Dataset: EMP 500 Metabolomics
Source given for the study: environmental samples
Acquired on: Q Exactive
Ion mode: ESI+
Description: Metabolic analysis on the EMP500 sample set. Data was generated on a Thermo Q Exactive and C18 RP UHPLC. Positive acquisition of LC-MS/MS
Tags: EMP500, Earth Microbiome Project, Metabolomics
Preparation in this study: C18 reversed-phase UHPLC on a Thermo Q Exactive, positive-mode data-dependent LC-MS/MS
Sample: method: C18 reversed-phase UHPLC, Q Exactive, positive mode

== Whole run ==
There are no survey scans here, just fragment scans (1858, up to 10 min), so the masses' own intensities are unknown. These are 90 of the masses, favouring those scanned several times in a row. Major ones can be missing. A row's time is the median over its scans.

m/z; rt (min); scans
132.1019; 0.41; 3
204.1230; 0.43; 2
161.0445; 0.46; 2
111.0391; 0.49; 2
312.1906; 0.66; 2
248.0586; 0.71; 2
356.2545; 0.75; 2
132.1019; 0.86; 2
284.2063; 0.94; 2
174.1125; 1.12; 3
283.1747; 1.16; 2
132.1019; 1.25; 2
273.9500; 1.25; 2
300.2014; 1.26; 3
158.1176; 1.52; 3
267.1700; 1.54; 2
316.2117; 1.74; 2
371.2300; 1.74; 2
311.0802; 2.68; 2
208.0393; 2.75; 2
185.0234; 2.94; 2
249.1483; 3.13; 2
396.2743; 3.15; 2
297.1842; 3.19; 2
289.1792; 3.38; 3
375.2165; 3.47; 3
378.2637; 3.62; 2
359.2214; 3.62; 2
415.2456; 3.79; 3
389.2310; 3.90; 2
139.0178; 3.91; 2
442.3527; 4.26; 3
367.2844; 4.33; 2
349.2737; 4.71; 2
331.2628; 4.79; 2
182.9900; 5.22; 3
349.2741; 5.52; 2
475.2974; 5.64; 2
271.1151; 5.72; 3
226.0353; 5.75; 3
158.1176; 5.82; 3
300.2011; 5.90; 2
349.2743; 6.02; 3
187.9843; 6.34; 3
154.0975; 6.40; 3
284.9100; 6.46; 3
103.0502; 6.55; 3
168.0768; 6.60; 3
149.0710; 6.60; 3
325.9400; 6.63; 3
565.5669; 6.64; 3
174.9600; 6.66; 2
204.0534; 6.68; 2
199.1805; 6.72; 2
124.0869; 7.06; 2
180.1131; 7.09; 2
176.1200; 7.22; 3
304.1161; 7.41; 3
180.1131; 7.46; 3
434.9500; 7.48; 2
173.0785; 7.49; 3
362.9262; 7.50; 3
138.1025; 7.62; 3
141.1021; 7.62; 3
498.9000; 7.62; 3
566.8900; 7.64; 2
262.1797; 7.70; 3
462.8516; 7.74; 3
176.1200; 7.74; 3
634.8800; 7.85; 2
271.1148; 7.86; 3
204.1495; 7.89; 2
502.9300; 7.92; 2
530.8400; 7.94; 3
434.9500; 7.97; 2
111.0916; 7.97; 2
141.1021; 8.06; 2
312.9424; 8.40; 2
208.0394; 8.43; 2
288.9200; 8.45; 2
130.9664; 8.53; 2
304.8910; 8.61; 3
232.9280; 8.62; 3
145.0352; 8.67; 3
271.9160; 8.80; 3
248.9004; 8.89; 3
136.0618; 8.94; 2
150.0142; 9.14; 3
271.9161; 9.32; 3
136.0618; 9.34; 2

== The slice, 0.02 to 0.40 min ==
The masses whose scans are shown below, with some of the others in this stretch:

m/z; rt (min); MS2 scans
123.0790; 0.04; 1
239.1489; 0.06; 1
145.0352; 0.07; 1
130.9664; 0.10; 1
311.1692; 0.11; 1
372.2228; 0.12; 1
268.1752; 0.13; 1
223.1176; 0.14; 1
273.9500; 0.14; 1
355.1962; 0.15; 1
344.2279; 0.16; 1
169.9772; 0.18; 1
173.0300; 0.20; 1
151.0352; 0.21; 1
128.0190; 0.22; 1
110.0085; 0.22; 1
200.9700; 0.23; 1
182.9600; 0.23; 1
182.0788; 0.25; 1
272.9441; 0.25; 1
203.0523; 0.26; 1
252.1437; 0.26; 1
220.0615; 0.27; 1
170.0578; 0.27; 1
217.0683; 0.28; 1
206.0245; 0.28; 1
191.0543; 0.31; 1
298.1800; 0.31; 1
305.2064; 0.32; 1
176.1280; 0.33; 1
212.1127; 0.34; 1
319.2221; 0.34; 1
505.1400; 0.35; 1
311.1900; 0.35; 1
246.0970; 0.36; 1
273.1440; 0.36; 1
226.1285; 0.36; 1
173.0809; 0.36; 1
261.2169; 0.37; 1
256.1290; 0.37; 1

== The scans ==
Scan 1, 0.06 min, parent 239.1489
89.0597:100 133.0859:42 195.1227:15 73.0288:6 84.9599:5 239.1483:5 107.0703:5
The ion is C10H23O6+. Confidence 1.00. Likely class: Organooxygen compounds.
Assigned peaks:
  73.0288: C3H5O2+
  89.0597: C4H9O2+
  107.0703: C4H11O3+
  133.0859: C6H13O3+
  195.1227: C8H19O5+
  239.1483: precursor

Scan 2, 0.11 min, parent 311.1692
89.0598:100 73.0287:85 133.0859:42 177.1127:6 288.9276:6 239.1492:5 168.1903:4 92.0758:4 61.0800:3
Likely formula C13H26O8 ([M+H]+, ion C13H27O8+). Confidence 0.98.
Assigned peaks:
  73.0287: C3H5O2+
  89.0598: C4H9O2+
  133.0859: C6H13O3+
  177.1127: C8H17O4+
  239.1492: C10H23O6+
Candidates for C13H26O8 [M+H]+, with the chance of each:
  O=COCCOCCOCCOCCOCCOCCO 0.58
  O=C(O)CCOCCOCCOCCOCCOCCO 0.03
  not listed 0.39

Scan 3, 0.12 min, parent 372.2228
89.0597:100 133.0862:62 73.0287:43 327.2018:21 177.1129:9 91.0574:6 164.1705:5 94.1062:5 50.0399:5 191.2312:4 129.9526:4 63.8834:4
Likely formula C15H30O9 ([M+NH4]+, ion C15H34NO9+). Confidence 0.98. Likely class: Carboxylic acids and derivatives.
Assigned peaks:
  73.0287: C3H5O2+
  89.0597: C4H9O2+
  133.0862: C6H13O3+
  177.1129: C8H17O4+
  327.2018: C14H31O8+
Candidates for C15H30O9 [M+NH4]+, with the chance of each:
  O=COCCOCCOCCOCCOCCOCCOCCO (in silico) 0.22
  O=C(O)CCOCCOCCOCCOCCOCCOCCO 0.05
  not listed 0.73

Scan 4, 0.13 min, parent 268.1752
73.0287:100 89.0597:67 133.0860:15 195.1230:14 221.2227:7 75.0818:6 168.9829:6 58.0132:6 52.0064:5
Likely formula C11H22O6 ([M+NH4]+, ion C11H26NO6+). Confidence 0.97.
Assigned peaks:
  73.0287: C3H5O2+
  89.0597: C4H9O2+
  133.0860: C6H13O3+
  195.1230: C8H19O5+
Candidates for C11H22O6 [M+NH4]+, with the chance of each:
  CCOCCOCCOCCOCCOC=O (in silico) 0.10
  3-[2-[2-[2-(2-hydroxyethoxy)ethoxy]ethoxy]ethoxy]propanal, O=CCCOCCOCCOCCOCCO 0.09
  2-[2-[2-[2-(oxiran-2-ylmethoxy)ethoxy]ethoxy]ethoxy]ethanol, OCCOCCOCCOCCOCC1CO1 0.04
  not listed 0.77

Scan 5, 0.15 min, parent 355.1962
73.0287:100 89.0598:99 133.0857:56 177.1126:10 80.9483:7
Elutes with scan 3, and the two masses fit one molecule, C15H30O9, as [M+NH4]+ there and [M+H]+ here. That would make the ion C15H31O9+.
Assigned peaks:
  73.0287: C3H5O2+
  89.0598: C4H9O2+
  133.0857: C6H13O3+
  177.1126: C8H17O4+
Candidates for C15H30O9 [M+H]+, with the chance of each:
  O=COCCOCCOCCOCCOCCOCCOCCO (in silico) 0.22
  not listed 0.78

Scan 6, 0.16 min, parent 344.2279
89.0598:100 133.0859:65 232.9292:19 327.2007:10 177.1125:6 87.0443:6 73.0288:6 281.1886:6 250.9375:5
heptaethylene glycol, OCCOCCOCCOCCOCCOCCOCCO; C14H30O8, [M+NH4]+. No standard was run. Confidence 0.94. Likely class: Organooxygen compounds.
Assigned peaks:
  73.0288: C3H5O2+
  87.0443: C4H7O2+
  89.0598: C4H9O2+ (piece *CCOCCO)
  133.0859: C6H13O3+ (piece *CCOCCOCCO)
  177.1125: C8H17O4+ (piece *CCOCCOCCOCCO)
  327.2007: C14H31O8+
Candidates for C14H30O8 [M+NH4]+, with the chance of each:
  heptaethylene glycol, OCCOCCOCCOCCOCCOCCOCCO 0.94
  not listed 0.06

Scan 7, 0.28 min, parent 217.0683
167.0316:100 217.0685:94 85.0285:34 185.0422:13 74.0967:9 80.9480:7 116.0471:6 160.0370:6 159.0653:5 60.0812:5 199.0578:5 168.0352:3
Likely formula C7H14O6 ([M+Na]+, ion C7H14NaO6+). Confidence 0.93.
Assigned peaks:
  85.0285: C4H5O2+
  159.0653: C7H11O4+
  185.0422: C6H10NaO5+
  199.0578: C7H12NaO5+
  217.0685: precursor

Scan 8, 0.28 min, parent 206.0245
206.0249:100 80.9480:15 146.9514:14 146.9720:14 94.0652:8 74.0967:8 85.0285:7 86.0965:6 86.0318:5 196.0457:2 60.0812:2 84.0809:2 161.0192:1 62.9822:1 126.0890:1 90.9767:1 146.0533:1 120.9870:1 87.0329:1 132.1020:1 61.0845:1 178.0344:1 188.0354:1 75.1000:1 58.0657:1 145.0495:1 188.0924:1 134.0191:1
Best ion formula, uncertain: C8H9NNaO2S+. This ion alone may not settle the call.

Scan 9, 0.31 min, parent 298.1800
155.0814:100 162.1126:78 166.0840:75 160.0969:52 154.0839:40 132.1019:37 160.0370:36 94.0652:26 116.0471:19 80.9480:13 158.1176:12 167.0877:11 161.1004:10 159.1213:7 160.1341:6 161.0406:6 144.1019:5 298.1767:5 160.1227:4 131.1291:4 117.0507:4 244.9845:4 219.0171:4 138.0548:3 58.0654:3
By mass alone: 162.1126 C7H16NO3+, 160.1341 C8H18NO2+, 94.0652 C6H8N+. Formula: undetermined. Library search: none.

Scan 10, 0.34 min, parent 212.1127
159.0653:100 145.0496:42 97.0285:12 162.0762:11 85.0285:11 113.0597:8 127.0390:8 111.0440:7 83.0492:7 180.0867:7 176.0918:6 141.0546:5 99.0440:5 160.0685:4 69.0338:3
Appears at about the same time as scan 7, and together they fit one molecule, C7H14O6, as [M+Na]+ there and [M+NH4]+ here. That would make the ion C7H18NO6+.
Assigned peaks:
  83.0492: C5H7O+
  85.0285: C4H5O2+
  97.0285: C5H5O2+
  99.0440: C5H7O2+
  111.0440: C6H7O2+
  113.0597: C6H9O2+
  127.0390: C6H7O3+
  141.0546: C7H9O3+
  145.0496: C6H9O4+
  159.0653: C7H11O4+
  162.0762: C6H12NO4+
  176.0918: C7H14NO4+
  180.0867: C6H14NO5+
Candidates for C7H14O6 [M+NH4]+, with the chance of each:
  Methyl beta-galactoside, COC1OC(CO)C(O)C(O)C1O 0.17
  3-O-Methyl-d-glucose, COC(C(O)C=O)C(O)C(O)CO 0.08
  3-O-Methyl-Beta-Glucopyranose, COC1C(O)C(O)OC(CO)C1O 0.05
  3,4,5,6,7-pentahydroxyheptanal, O=CCC(O)C(O)C(O)C(O)CO 0.04
  not listed 0.66

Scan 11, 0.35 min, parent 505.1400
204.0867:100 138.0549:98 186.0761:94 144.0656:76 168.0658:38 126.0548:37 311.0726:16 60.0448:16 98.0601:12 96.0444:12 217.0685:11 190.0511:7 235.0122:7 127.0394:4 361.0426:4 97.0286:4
Likely formula C16H29N2O14P ([M+H]+, ion C16H30N2O14P+). Confidence 0.95. Likely class: Organooxygen compounds.
Assigned peaks:
  60.0448: C2H6NO+
  96.0444: C5H6NO+
  98.0601: C5H8NO+
  126.0548: C6H8NO2+
  127.0394: C6H7O3+
  138.0549: C7H8NO2+
  144.0656: C6H10NO3+
  168.0658: C8H10NO3+
  186.0761: C8H12NO4+
  204.0867: C8H14NO5+
  235.0122: C6H8N2O6P+
Candidates for C16H29N2O14P [M+H]+, with the chance of each:
  CC(=O)NC1C(OP(=O)(O)OC2OC(CO)C(O)C(O)C2NC(C)=O)OC(CO)C(O)C1O 0.22
  not listed 0.78

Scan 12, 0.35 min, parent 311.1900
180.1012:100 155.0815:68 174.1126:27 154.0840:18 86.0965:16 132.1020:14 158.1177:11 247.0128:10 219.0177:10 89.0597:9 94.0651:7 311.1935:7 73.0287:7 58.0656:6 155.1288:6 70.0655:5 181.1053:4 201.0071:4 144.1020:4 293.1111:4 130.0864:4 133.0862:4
By mass alone: 155.1288 C7H15N4+, 94.0651 C6H8N+, 89.0597 C4H9O2+, 86.0965 C5H12N+, 73.0287 C3H5O2+, 58.0656 C3H8N+. Commonly read as 86.0965 (leucine or isoleucine immonium), though other structures fit. Formula: undetermined. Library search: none.

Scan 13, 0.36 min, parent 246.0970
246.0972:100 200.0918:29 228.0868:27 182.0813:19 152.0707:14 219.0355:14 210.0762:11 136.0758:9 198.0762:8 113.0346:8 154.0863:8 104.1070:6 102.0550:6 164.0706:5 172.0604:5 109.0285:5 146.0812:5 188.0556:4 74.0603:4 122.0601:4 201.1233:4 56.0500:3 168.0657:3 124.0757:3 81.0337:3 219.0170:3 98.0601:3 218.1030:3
The ion is C10H16NO6+. Confidence 0.99.
Assigned peaks:
  56.0500: C3H6N+
  74.0603: C3H8NO+
  81.0337: C5H5O+
  98.0601: C5H8NO+
  102.0550: C4H8NO2+
  109.0285: C6H5O2+
  122.0601: C7H8NO+
  124.0757: C7H10NO+
  136.0758: C8H10NO+
  146.0812: C6H12NO3+
  152.0707: C8H10NO2+
  154.0863: C8H12NO2+
  164.0706: C9H10NO2+
  168.0657: C8H10NO3+
  172.0604: C7H10NO4+
  182.0813: C9H12NO3+
  188.0556: C7H10NO5+
  198.0762: C9H12NO4+
  200.0918: C9H14NO4+
  210.0762: C10H12NO4+
  218.1030: C9H16NO5+
  228.0868: C10H14NO5+
  246.0972: precursor

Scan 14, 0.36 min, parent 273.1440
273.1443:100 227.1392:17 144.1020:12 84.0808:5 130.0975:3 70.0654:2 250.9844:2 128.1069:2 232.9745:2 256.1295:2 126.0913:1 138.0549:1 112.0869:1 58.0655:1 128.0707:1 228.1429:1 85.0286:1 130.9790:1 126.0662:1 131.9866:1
Best ion formula, uncertain: C12H21N2O5+. Confidence 0.79. Likely class: Carboxylic acids and derivatives.
Assigned peaks:
  58.0655: C3H8N+
  70.0654: C4H8N+
  84.0808: C5H10N+
  85.0286: C4H5O2+
  126.0913: C7H12NO+
  128.0707: C6H10NO2+
  128.1069: C7H14NO+
  138.0549: C7H8NO2+
  144.1020: C7H14NO2+
  227.1392: C11H19N2O3+
  273.1443: precursor

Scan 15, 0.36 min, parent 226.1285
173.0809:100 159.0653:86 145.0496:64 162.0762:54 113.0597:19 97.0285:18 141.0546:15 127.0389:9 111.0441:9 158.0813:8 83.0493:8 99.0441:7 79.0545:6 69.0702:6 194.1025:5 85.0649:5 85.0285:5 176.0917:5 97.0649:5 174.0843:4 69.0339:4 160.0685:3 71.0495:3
Best ion formula, uncertain: C8H20NO6+. Confidence 0.75.
Assigned peaks:
  69.0339: C4H5O+
  69.0702: C5H9+
  79.0545: C6H7+
  83.0493: C5H7O+
  85.0285: C4H5O2+
  85.0649: C5H9O+
  97.0285: C5H5O2+
  97.0649: C6H9O+
  99.0441: C5H7O2+
  111.0441: C6H7O2+
  113.0597: C6H9O2+
  127.0389: C6H7O3+
  141.0546: C7H9O3+
  145.0496: C6H9O4+
  158.0813: C7H12NO3+
  159.0653: C7H11O4+
  162.0762: C6H12NO4+
  173.0809: C8H13O4+
  176.0917: C7H14NO4+
  194.1025: C7H16NO5+
Candidates for C8H16O6 [M+NH4]+, with the chance of each:
  Eleutheroside C, CCOC1OC(CO)C(O)C(O)C1O 0.14
  2-(dimethoxymethyl)-5-(hydroxymethyl)oxolane-2,4-diol, COC(OC)C1(O)CC(O)C(CO)O1 0.06
  Viscumitol, COC1C(O)C(O)C(O)C(O)C1OC 0.06
  Dambonitol, COC1C(O)C(O)C(O)C(OC)C1O 0.06
  Pinpollitol, COC1C(O)C(O)C(OC)C(O)C1O 0.05
  not listed 0.63

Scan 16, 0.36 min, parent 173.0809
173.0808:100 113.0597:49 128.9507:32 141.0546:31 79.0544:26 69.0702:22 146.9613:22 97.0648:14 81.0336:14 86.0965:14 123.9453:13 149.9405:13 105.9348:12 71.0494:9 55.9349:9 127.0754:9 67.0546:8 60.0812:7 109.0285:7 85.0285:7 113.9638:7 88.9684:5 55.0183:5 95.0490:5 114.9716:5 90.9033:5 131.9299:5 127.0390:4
Neutral losses: CH4O to 141.0546, CH2O2 to 127.0754, C2H4O2 to 113.0597. By mass alone: 127.0754 C7H11O2+, 85.0285 C4H5O2+, 81.0336 C5H5O+, 79.0544 C6H7+, 71.0494 C4H7O+, 69.0702 C5H9+, 67.0546 C5H7+, 55.0183 C3H3O+. Formula: undetermined. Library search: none.

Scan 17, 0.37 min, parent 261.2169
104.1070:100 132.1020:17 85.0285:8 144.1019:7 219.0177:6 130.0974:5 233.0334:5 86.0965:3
Best ion formula, uncertain: C13H29N2O3+. This ion alone may not settle the call. Confidence 0.85.
Assigned peaks:
  85.0285: C4H5O2+
  104.1070: C5H14NO+
  132.1020: C6H14NO2+
  144.1019: C7H14NO2+

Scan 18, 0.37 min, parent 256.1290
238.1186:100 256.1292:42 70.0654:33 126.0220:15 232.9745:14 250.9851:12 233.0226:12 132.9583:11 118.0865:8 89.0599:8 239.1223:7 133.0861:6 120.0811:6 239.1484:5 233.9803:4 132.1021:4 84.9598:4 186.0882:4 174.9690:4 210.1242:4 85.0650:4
Best ion formula, uncertain: C11H18N3O4+. Confidence 0.87.
Assigned peaks:
  70.0654: C4H8N+
  89.0599: C4H9O2+
  118.0865: C5H12NO2+
  120.0811: C8H10N+
  132.1021: C6H14NO2+
  133.0861: C6H13O3+
  238.1186: C11H16N3O3+
  256.1292: precursor

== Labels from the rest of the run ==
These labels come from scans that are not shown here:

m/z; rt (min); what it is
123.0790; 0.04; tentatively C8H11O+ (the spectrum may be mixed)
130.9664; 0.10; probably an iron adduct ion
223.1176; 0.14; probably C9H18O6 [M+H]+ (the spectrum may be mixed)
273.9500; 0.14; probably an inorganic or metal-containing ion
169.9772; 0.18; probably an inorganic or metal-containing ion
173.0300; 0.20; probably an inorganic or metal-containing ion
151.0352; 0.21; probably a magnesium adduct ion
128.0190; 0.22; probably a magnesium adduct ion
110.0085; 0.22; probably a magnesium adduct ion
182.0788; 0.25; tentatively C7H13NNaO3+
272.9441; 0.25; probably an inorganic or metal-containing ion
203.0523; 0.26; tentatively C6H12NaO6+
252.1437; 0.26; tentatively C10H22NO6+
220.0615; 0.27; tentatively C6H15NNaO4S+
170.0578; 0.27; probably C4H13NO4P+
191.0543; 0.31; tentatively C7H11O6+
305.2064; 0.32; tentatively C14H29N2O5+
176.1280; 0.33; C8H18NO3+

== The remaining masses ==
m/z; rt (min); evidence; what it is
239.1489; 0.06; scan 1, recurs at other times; C10H23O6+ (perhaps background, or a peak's tail)
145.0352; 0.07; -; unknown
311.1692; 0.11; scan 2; probably C13H26O8 [M+H]+
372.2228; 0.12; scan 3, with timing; probably [M+NH4]+ of the molecule that gives 355.1962 (C15H30O9)
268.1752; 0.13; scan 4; probably C11H22O6 [M+NH4]+
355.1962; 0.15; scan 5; probably C15H30O9 [M+H]+
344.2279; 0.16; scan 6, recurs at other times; heptaethylene glycol, C14H30O8 [M+NH4]+, usually a lab contaminant (perhaps background, or a peak's tail)
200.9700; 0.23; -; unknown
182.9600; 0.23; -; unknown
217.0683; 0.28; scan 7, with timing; probably [M+Na]+ of the molecule that gives 212.1127 (C7H14O6)
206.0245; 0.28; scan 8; tentatively C8H9NNaO2S+
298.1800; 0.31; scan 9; unknown
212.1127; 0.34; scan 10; probably C7H14O6 [M+NH4]+
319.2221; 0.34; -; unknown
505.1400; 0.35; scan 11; probably C16H29N2O14P [M+H]+
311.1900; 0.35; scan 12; unknown
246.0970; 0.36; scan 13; C10H16NO6+
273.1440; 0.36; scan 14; tentatively C12H21N2O5+
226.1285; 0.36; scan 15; tentatively C8H20NO6+
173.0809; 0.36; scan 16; unknown
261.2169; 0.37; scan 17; tentatively C13H29N2O3+
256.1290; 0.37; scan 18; tentatively C11H18N3O4+

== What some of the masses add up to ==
- At 0.15 min, 2 masses probably come from one molecule, C15H30O9: 355.1962 [M+H]+ and 372.2228 [M+NH4]+.
- At 0.34 min, 2 masses probably come from one molecule, C7H14O6: 212.1127 [M+NH4]+ and 217.0683 [M+Na]+.